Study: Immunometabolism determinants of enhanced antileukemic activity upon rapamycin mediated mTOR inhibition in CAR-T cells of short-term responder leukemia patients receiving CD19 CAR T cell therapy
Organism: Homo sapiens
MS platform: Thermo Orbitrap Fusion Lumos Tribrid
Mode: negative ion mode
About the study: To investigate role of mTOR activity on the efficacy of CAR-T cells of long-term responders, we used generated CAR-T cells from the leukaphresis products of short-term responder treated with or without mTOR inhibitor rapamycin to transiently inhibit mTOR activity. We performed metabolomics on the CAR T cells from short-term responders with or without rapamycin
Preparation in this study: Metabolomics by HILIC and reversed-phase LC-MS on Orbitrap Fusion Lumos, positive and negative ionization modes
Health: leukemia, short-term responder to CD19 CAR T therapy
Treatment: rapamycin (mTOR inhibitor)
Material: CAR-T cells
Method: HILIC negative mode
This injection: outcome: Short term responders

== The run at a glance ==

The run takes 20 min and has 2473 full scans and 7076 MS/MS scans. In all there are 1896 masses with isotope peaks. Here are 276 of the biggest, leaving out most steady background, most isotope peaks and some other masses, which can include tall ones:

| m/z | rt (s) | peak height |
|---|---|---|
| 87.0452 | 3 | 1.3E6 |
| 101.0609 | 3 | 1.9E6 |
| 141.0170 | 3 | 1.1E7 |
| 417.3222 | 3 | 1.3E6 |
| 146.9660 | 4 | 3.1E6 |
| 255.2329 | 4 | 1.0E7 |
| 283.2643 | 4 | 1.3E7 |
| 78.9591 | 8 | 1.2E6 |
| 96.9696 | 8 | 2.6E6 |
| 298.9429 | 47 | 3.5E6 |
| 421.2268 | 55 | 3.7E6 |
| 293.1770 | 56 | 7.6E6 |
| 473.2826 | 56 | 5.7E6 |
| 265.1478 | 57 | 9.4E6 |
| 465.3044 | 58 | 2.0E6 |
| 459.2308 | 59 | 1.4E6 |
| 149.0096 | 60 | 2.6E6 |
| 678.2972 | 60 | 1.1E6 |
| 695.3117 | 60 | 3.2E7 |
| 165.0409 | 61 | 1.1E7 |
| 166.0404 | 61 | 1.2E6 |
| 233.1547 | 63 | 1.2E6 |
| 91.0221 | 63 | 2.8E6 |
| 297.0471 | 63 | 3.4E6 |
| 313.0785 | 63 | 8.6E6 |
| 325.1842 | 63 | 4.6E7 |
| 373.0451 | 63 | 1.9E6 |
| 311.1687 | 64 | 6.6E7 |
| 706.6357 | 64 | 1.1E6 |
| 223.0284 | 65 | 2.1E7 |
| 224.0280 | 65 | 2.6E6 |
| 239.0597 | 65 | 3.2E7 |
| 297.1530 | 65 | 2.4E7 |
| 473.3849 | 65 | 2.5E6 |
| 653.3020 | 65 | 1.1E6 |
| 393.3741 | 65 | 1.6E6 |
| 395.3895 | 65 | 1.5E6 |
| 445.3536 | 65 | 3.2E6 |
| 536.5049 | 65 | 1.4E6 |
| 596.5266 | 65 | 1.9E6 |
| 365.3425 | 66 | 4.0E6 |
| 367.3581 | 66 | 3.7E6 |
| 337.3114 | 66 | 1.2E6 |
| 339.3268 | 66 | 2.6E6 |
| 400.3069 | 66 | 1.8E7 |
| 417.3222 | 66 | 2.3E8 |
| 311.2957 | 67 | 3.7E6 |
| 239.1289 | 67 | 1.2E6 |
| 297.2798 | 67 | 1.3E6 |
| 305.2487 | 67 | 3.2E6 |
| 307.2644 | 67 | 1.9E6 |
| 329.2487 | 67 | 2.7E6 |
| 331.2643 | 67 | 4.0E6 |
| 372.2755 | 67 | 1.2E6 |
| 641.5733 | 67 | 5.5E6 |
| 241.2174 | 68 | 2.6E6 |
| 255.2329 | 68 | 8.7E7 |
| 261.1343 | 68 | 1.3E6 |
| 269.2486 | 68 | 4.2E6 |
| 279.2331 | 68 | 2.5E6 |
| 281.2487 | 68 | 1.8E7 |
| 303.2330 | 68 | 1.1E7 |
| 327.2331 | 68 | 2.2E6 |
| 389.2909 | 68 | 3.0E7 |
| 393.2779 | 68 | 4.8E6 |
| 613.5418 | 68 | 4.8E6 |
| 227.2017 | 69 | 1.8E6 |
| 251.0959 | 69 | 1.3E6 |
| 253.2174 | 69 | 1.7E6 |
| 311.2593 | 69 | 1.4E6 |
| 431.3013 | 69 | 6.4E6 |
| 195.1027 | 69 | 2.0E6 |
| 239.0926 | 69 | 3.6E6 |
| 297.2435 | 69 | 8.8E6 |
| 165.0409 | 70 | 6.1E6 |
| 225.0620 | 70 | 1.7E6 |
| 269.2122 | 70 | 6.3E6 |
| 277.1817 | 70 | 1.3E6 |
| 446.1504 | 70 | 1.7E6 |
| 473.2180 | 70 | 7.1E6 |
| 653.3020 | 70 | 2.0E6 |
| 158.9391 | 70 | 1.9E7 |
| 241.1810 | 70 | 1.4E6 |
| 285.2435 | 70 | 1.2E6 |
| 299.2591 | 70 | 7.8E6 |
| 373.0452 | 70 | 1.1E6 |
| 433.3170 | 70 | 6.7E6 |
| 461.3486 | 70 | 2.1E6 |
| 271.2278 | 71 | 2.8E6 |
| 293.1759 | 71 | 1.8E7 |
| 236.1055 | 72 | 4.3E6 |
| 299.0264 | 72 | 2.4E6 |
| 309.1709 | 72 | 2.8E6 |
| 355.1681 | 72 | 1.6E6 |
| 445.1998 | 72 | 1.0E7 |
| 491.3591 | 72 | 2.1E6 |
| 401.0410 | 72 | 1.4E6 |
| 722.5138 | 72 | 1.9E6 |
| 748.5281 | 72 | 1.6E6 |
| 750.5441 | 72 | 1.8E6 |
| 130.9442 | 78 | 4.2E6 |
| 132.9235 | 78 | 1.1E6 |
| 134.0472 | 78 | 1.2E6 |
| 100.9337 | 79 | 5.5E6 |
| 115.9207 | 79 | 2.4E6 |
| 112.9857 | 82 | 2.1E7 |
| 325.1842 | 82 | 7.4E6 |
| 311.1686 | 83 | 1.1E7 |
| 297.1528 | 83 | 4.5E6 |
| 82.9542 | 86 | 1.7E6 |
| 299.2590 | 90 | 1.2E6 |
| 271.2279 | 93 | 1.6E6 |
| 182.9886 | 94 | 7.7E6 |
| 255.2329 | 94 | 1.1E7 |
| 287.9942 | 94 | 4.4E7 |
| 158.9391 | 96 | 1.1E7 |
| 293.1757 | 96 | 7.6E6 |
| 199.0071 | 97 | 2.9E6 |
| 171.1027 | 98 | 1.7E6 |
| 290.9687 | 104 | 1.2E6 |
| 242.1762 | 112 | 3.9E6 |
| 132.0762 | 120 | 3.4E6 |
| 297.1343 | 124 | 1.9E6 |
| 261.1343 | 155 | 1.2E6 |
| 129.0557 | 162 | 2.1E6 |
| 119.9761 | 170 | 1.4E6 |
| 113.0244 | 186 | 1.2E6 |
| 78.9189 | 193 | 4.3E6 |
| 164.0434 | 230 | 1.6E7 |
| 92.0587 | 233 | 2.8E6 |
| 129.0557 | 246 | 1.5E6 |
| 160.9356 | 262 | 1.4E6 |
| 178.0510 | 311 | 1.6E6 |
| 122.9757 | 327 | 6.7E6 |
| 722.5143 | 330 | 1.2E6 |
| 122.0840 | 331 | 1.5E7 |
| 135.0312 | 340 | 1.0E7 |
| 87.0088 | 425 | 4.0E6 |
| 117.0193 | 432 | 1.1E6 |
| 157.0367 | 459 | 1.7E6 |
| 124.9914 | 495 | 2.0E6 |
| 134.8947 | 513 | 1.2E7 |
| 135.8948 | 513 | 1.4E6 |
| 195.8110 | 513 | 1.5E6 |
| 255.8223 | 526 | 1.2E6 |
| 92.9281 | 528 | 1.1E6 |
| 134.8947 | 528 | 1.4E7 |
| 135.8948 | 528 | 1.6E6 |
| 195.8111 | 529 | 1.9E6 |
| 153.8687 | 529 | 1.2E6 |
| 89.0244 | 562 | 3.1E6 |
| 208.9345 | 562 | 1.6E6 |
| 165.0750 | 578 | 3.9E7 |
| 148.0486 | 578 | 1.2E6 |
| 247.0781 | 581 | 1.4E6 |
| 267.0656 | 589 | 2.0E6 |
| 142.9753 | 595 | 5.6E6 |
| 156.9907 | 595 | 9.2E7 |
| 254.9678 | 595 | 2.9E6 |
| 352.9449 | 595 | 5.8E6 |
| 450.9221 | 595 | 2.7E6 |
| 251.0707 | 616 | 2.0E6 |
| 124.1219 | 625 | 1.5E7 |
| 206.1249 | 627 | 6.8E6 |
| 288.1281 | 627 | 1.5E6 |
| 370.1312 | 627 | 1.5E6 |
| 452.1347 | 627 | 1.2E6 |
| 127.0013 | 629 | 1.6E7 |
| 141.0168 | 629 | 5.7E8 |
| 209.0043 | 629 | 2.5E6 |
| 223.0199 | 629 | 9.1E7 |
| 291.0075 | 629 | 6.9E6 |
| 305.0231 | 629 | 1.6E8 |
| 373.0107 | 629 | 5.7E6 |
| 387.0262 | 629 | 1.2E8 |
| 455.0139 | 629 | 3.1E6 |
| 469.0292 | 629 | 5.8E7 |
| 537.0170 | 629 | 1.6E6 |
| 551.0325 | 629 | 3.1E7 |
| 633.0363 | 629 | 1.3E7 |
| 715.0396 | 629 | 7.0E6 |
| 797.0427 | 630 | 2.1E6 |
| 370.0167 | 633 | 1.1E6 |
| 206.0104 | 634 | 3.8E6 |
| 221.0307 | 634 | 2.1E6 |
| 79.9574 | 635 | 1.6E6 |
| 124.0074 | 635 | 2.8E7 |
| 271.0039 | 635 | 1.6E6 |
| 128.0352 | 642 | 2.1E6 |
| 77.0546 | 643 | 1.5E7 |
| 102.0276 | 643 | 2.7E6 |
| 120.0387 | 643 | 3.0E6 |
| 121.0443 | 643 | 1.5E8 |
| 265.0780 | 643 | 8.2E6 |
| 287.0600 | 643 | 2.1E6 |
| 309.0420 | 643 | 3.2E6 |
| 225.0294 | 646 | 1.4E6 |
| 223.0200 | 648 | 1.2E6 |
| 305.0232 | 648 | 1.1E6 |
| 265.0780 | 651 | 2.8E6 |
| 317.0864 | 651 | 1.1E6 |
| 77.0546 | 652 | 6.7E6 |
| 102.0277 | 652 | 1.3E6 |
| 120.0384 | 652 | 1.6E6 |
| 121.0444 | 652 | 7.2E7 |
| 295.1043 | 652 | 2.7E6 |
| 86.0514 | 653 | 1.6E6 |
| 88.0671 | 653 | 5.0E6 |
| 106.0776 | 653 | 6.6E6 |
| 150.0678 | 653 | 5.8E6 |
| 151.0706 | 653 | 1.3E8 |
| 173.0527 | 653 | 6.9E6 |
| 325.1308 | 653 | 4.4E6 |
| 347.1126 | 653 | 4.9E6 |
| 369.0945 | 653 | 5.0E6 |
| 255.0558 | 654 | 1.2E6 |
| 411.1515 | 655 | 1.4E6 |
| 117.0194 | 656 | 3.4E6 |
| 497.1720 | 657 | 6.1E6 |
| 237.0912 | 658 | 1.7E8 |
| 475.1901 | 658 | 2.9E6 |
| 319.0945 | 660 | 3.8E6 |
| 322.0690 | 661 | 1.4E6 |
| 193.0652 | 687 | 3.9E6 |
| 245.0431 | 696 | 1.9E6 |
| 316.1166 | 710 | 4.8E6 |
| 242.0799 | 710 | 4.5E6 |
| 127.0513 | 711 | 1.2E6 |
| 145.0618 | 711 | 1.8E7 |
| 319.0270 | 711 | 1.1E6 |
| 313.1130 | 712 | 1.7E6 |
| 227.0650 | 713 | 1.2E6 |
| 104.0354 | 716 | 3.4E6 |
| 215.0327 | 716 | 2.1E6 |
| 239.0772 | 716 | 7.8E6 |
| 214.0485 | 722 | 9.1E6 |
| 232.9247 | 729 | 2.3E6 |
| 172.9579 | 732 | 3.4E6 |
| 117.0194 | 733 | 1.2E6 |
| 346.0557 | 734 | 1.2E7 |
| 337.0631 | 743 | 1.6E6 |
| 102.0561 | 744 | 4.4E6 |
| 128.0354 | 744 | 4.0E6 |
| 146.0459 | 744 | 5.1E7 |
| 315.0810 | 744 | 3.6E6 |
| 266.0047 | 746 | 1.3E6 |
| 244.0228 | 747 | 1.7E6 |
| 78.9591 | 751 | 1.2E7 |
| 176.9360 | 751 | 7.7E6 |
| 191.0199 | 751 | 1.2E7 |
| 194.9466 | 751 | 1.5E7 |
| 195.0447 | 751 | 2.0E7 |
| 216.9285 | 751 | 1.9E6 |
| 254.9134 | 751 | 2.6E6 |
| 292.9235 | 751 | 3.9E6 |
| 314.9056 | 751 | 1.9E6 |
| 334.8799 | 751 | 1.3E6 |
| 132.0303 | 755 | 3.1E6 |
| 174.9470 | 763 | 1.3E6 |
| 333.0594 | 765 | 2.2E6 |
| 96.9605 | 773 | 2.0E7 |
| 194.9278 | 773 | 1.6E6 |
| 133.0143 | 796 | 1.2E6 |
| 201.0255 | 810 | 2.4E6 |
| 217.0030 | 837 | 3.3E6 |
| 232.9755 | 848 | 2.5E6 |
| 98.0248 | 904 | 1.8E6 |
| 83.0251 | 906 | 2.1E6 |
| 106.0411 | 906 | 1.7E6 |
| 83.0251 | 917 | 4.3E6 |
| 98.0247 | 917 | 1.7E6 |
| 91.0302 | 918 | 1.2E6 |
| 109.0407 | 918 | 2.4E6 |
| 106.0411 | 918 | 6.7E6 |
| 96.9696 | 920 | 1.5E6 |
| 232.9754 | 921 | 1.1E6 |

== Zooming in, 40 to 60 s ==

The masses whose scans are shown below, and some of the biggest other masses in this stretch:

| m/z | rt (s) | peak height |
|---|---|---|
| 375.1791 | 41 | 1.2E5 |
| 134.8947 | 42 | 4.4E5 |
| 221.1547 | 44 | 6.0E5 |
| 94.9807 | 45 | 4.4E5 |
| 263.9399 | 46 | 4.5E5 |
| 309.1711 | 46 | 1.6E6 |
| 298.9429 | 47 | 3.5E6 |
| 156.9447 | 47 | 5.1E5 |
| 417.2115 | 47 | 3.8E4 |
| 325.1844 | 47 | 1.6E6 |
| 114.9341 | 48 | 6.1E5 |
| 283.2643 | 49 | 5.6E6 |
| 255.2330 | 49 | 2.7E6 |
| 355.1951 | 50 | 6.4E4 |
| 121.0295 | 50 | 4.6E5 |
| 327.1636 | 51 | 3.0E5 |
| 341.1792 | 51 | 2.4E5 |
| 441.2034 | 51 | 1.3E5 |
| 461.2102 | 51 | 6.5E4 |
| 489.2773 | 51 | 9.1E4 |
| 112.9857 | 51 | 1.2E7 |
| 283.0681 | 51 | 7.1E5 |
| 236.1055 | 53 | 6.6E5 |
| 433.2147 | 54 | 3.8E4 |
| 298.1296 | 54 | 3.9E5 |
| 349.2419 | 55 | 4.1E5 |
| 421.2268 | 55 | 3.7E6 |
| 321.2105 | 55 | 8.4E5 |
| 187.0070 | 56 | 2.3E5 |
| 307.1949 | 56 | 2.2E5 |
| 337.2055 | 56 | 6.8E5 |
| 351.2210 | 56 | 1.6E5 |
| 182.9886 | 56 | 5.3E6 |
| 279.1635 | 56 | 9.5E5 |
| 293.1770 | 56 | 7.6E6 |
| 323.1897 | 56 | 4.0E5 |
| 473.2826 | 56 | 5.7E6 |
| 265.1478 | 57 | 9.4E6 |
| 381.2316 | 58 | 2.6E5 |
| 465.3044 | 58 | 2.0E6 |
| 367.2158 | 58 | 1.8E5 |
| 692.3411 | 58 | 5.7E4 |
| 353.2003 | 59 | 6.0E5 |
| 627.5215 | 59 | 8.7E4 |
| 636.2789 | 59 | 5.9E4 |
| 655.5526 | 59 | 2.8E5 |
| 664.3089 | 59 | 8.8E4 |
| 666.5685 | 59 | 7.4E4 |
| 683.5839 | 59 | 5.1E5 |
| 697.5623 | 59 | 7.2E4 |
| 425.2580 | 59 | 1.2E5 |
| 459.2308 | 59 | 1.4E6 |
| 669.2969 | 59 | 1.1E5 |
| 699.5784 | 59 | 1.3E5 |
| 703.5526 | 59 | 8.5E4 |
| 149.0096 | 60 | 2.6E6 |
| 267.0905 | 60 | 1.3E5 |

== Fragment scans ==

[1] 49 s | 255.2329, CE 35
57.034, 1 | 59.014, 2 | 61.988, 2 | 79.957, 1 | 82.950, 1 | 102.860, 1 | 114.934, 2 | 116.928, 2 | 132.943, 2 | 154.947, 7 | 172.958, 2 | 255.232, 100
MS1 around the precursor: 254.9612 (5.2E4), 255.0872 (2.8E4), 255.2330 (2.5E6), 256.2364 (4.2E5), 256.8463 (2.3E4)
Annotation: Composition C16H31O2-; not identified further.

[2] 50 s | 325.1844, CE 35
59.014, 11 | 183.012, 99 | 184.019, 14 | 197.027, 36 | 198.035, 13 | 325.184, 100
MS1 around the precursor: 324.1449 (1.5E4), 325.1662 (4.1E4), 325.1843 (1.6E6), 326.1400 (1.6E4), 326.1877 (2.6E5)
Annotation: Tentatively 4-dodecan-6-ylbenzenesulfonic acid, CCCCCCC(CCCCC)c1ccc(S(=O)(=O)O)cc1 or a related isomer (C18H30O3S, [M-H]-). (p = 0.52).
Assigned peaks: m/z 59.014 C2H3O2-; m/z 183.012 C8H7O3S-; m/z 184.019 C8H8O3S-•; m/z 197.027 C9H9O3S-; m/z 198.035 C9H10O3S-•; m/z 325.184 C18H29O3S- precursor

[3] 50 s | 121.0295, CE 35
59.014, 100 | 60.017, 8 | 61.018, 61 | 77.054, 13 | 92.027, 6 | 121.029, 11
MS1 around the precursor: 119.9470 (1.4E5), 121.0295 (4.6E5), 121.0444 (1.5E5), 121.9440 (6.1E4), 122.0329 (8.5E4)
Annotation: Likely formula C7H6O2 ([M-H]-, ion C7H5O2-).

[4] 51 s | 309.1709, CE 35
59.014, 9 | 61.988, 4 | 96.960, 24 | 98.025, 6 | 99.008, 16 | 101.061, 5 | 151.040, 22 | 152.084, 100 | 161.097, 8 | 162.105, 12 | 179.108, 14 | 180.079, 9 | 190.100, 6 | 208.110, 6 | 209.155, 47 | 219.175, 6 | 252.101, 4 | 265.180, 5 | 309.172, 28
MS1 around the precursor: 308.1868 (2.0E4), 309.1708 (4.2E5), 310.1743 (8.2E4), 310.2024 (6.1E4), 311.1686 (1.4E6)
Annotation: Likely formula C17H26O5 ([M-H]-, ion C17H25O5-). (p = 0.75).
Assigned peaks: m/z 59.014 C2H3O2-; m/z 99.008 C4H3O3-; m/z 101.061 C5H9O2-; m/z 151.040 C8H7O3-; m/z 152.084 C9H12O2-•; m/z 161.097 C11H13O-; m/z 162.105 C11H14O-•; m/z 179.108 C11H15O2-; m/z 209.155 C13H21O2-; m/z 219.175 C15H23O-; m/z 265.180 C16H25O3-; m/z 309.172 C17H25O5- precursor

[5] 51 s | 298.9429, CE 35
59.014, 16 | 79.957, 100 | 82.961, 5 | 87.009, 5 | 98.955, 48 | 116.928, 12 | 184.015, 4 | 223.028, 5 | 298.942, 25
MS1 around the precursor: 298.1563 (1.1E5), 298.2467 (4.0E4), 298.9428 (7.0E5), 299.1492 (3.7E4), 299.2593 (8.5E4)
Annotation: Reads as inorganic or metal-containing ion. (p = 0.80)

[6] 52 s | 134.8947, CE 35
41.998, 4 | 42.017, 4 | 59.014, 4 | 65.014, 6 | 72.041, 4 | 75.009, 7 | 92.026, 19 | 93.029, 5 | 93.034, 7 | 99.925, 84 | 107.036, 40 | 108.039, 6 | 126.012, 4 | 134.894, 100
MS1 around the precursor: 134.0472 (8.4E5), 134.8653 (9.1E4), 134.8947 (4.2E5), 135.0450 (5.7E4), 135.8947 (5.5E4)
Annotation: No confident match or formula.

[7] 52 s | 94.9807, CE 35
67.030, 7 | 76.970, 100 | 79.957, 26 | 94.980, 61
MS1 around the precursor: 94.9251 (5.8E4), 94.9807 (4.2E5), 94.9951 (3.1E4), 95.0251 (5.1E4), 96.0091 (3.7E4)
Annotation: Reads as inorganic or metal-containing ion. (p = 0.80)

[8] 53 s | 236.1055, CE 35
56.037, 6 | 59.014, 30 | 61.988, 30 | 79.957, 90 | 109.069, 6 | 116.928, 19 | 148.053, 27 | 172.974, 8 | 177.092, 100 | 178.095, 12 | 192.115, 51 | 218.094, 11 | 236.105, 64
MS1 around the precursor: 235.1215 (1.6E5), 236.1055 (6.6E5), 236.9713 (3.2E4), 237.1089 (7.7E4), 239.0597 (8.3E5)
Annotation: Losses from the precursor: H2O to 218.094, CO2 to 192.115. By mass alone: 59.014 C2H3O2-.

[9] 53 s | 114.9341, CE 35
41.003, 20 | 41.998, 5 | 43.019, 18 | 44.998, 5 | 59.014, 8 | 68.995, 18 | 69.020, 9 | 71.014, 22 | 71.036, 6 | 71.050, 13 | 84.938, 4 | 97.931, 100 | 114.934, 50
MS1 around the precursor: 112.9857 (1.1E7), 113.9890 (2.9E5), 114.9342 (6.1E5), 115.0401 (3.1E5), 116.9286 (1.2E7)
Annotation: Unassigned. The spectrum may be mixed.

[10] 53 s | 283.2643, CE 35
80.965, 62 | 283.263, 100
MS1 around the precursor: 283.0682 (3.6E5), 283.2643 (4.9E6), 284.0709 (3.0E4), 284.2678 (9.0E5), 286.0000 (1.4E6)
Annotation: Best ion formula, uncertain: C18H35O2-.

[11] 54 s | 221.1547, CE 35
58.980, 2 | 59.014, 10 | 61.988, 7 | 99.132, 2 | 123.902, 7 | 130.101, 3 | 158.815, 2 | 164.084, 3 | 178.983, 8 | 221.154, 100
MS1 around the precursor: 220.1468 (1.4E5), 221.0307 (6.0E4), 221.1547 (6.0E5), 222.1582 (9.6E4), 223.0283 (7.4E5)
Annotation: Composition C14H21O2-; not identified further.

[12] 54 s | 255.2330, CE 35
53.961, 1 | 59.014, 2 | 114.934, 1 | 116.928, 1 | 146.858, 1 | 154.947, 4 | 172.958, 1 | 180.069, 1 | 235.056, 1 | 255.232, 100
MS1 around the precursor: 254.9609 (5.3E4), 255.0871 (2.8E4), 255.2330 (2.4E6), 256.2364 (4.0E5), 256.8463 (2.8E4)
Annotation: Best ion formula, uncertain: C16H31O2-.

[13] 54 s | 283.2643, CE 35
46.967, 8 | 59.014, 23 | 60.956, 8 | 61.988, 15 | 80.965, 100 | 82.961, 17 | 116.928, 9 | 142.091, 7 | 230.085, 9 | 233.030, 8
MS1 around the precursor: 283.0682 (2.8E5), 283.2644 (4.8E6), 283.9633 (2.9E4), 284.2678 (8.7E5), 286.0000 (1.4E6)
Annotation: Best ion formula, uncertain: C18H35O2-. Much of the strong signal is not assigned to this ion.

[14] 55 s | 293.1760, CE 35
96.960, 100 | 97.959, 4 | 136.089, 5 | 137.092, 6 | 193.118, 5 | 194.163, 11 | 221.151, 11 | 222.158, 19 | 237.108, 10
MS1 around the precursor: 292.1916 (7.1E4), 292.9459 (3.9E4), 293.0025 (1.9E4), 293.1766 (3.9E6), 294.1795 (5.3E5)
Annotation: Composition C17H25O4-; not identified further. A better scan would help confirm this. Much of the strong signal is not assigned to this ion.

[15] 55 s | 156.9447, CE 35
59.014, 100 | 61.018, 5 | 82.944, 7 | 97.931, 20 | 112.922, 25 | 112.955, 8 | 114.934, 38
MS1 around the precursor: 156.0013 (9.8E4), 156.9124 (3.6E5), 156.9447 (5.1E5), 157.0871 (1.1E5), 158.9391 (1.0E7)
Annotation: Likely nickel adduct ion: NiC5H2NNa-. (p = 0.86) The spectrum may be mixed.

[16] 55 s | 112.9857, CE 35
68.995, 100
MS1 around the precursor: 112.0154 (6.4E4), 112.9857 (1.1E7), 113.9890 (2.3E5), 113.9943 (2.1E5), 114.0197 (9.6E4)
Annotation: [M-H]- of C2HF3O2, probably Trifluoroacetic acid, O=C(O)C(F)(F)F. (p = 0.82).
Assigned peaks: m/z 68.995 CF3-
Possible structures for C2HF3O2 [M-H]- (probability): Trifluoroacetic acid, O=C(O)C(F)(F)F (82%); something else (18%)

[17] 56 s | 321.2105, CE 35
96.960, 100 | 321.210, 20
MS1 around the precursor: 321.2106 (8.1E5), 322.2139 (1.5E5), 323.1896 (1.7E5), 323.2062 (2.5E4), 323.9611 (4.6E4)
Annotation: Likely formula C16H34O4S ([M-H]-, ion C16H33O4S-). (p = 0.98).
Assigned peaks: m/z 96.960 HO4S-; m/z 321.210 C16H33O4S- precursor

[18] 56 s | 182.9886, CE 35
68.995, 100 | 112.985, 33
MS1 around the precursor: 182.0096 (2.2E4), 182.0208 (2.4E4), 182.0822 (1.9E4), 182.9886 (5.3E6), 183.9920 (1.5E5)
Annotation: Composition C3HF6O2-; not identified further. A better scan would help confirm this. (p = 0.95).
Assigned peaks: m/z 68.995 CF3-; m/z 112.985 C2F3O2-

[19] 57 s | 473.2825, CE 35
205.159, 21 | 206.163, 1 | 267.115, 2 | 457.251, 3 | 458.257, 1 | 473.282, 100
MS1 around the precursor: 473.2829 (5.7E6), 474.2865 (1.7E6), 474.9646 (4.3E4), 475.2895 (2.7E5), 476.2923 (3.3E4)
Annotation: Likely formula C28H43O4P ([M-H]-, ion C28H42O4P-). (p = 0.97).
Assigned peaks: m/z 205.159 C14H21O-; m/z 267.115 C14H20O3P-; m/z 457.251 C27H38O4P-; m/z 473.282 C28H42O4P- precursor
Possible structures for C28H43O4P [M-H]- (probability): bis(2,4-ditert-butylphenyl) hydrogen phosphate, CC(C)(C)c1ccc(OP(=O)(O)Oc2ccc(C(C)(C)C)cc2C(C)(C)C)c(C(C)(C)C)c1 (44%); bis(3,5-ditert-butyl-4-hydroxyphenyl)phosphinic acid, CC(C)(C)c1cc(P(=O)(O)c2cc(C(C)(C)C)c(O)c(C(C)(C)C)c2)cc(C(C)(C)C)c1O (11%); bis(3,5-ditert-butylphenyl) hydrogen phosphate, CC(C)(C)c1cc(OP(=O)(O)Oc2cc(C(C)(C)C)cc(C(C)(C)C)c2)cc(C(C)(C)C)c1 (4%); something else (41%)

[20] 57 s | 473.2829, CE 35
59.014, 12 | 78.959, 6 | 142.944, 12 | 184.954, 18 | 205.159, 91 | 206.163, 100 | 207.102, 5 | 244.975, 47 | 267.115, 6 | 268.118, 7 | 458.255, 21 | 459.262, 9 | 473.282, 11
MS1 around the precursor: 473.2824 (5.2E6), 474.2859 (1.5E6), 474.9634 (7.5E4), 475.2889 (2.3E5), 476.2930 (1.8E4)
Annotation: Likely formula C28H43O4P ([M-H]-, ion C28H42O4P-). Much of the strong signal is not assigned to this ion.

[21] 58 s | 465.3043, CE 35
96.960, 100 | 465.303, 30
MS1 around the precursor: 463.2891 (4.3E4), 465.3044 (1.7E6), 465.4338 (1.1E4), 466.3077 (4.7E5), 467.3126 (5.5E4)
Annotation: Likely cholesterol sulfate, CC(C)CCCC(C)C1CCC2C3CC=C4CC(OS(=O)(=O)O)CCC4(C)C3CCC12C or a close isomer (C27H46O4S, [M-H]-). (p = 0.79). Class: Steroids and steroid derivatives. A better scan would help confirm this.
Assigned peaks: m/z 96.960 HO4S-; m/z 465.303 C27H45O4S- precursor
Possible structures for C27H46O4S [M-H]- (probability): cholesterol sulfate, CC(C)CCCC(C)C1CCC2C3CC=C4CC(OS(=O)(=O)O)CCC4(C)C3CCC12C (42%); something else (58%)

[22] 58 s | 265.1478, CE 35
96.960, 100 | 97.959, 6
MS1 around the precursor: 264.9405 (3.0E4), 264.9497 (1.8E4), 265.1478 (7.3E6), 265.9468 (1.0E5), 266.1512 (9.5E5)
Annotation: Likely Dodecyl sulfate, CCCCCCCCCCCCOS(=O)(=O)O or a close isomer (C12H26O4S, [M-H]-). (p = 0.80).
Assigned peaks: m/z 96.960 HO4S-

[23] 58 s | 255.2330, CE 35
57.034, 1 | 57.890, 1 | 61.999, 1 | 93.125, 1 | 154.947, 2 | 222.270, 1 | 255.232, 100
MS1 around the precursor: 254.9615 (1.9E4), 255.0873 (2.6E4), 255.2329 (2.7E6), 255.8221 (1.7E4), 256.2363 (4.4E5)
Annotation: Likely formula C16H32O2 ([M-H]-, ion C16H31O2-).

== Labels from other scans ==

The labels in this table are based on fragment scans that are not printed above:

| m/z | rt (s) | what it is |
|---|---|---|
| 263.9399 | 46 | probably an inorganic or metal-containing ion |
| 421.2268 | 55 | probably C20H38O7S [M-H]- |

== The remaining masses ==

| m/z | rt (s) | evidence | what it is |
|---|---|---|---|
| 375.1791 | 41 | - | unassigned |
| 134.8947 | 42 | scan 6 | unassigned |
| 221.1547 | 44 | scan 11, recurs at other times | probably C14H21O2- (perhaps background, or a peak's tail) |
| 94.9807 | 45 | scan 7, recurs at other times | probably an inorganic or metal-containing ion (perhaps background, or a peak's tail) |
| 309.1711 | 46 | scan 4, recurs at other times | probably C17H26O5 [M-H]- (perhaps background, or a peak's tail) |
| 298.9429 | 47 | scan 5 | probably an inorganic or metal-containing ion |
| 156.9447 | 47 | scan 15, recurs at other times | probably a nickel adduct ion (perhaps background, or a peak's tail) |
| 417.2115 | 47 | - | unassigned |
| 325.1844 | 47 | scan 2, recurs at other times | tentatively 4-dodecan-6-ylbenzenesulfonic acid or an isomer, C18H30O3S [M-H]-, usually a lab contaminant (perhaps background, or a peak's tail) |
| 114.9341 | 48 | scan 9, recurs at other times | unassigned (perhaps background, or a peak's tail) |
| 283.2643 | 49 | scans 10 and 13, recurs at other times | tentatively C18H35O2- (perhaps background, or a peak's tail) |
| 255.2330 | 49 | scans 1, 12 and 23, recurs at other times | probably C16H32O2 [M-H]- (perhaps background, or a peak's tail) |
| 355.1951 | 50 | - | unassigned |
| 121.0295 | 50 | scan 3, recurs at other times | probably C7H6O2 [M-H]- (perhaps background, or a peak's tail) |
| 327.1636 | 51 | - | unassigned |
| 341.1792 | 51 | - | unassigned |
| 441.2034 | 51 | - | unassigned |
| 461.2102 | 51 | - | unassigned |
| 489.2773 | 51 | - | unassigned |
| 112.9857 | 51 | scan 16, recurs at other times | likely Trifluoroacetic acid, C2HF3O2 [M-H]-, usually a lab contaminant (perhaps background, or a peak's tail) |
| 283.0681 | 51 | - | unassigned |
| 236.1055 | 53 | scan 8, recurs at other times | unassigned (perhaps background, or a peak's tail) |
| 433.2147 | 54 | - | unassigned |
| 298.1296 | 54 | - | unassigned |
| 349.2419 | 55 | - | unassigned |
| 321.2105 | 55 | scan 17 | probably C16H34O4S [M-H]- |
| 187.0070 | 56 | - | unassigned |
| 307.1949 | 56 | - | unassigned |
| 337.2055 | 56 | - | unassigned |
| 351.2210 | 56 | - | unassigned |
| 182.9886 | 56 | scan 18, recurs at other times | probably C3HF6O2- (perhaps background, or a peak's tail) |
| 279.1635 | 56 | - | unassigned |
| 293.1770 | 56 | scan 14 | probably C17H25O4- (the spectrum may be mixed) |
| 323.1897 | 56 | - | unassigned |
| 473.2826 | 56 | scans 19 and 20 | probably C28H43O4P [M-H]- |
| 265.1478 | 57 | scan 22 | likely Dodecyl sulfate or an isomer, C12H26O4S [M-H]-, usually a lab contaminant |
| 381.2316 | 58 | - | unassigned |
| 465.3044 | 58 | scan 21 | likely cholesterol sulfate or an isomer, C27H46O4S [M-H]- |
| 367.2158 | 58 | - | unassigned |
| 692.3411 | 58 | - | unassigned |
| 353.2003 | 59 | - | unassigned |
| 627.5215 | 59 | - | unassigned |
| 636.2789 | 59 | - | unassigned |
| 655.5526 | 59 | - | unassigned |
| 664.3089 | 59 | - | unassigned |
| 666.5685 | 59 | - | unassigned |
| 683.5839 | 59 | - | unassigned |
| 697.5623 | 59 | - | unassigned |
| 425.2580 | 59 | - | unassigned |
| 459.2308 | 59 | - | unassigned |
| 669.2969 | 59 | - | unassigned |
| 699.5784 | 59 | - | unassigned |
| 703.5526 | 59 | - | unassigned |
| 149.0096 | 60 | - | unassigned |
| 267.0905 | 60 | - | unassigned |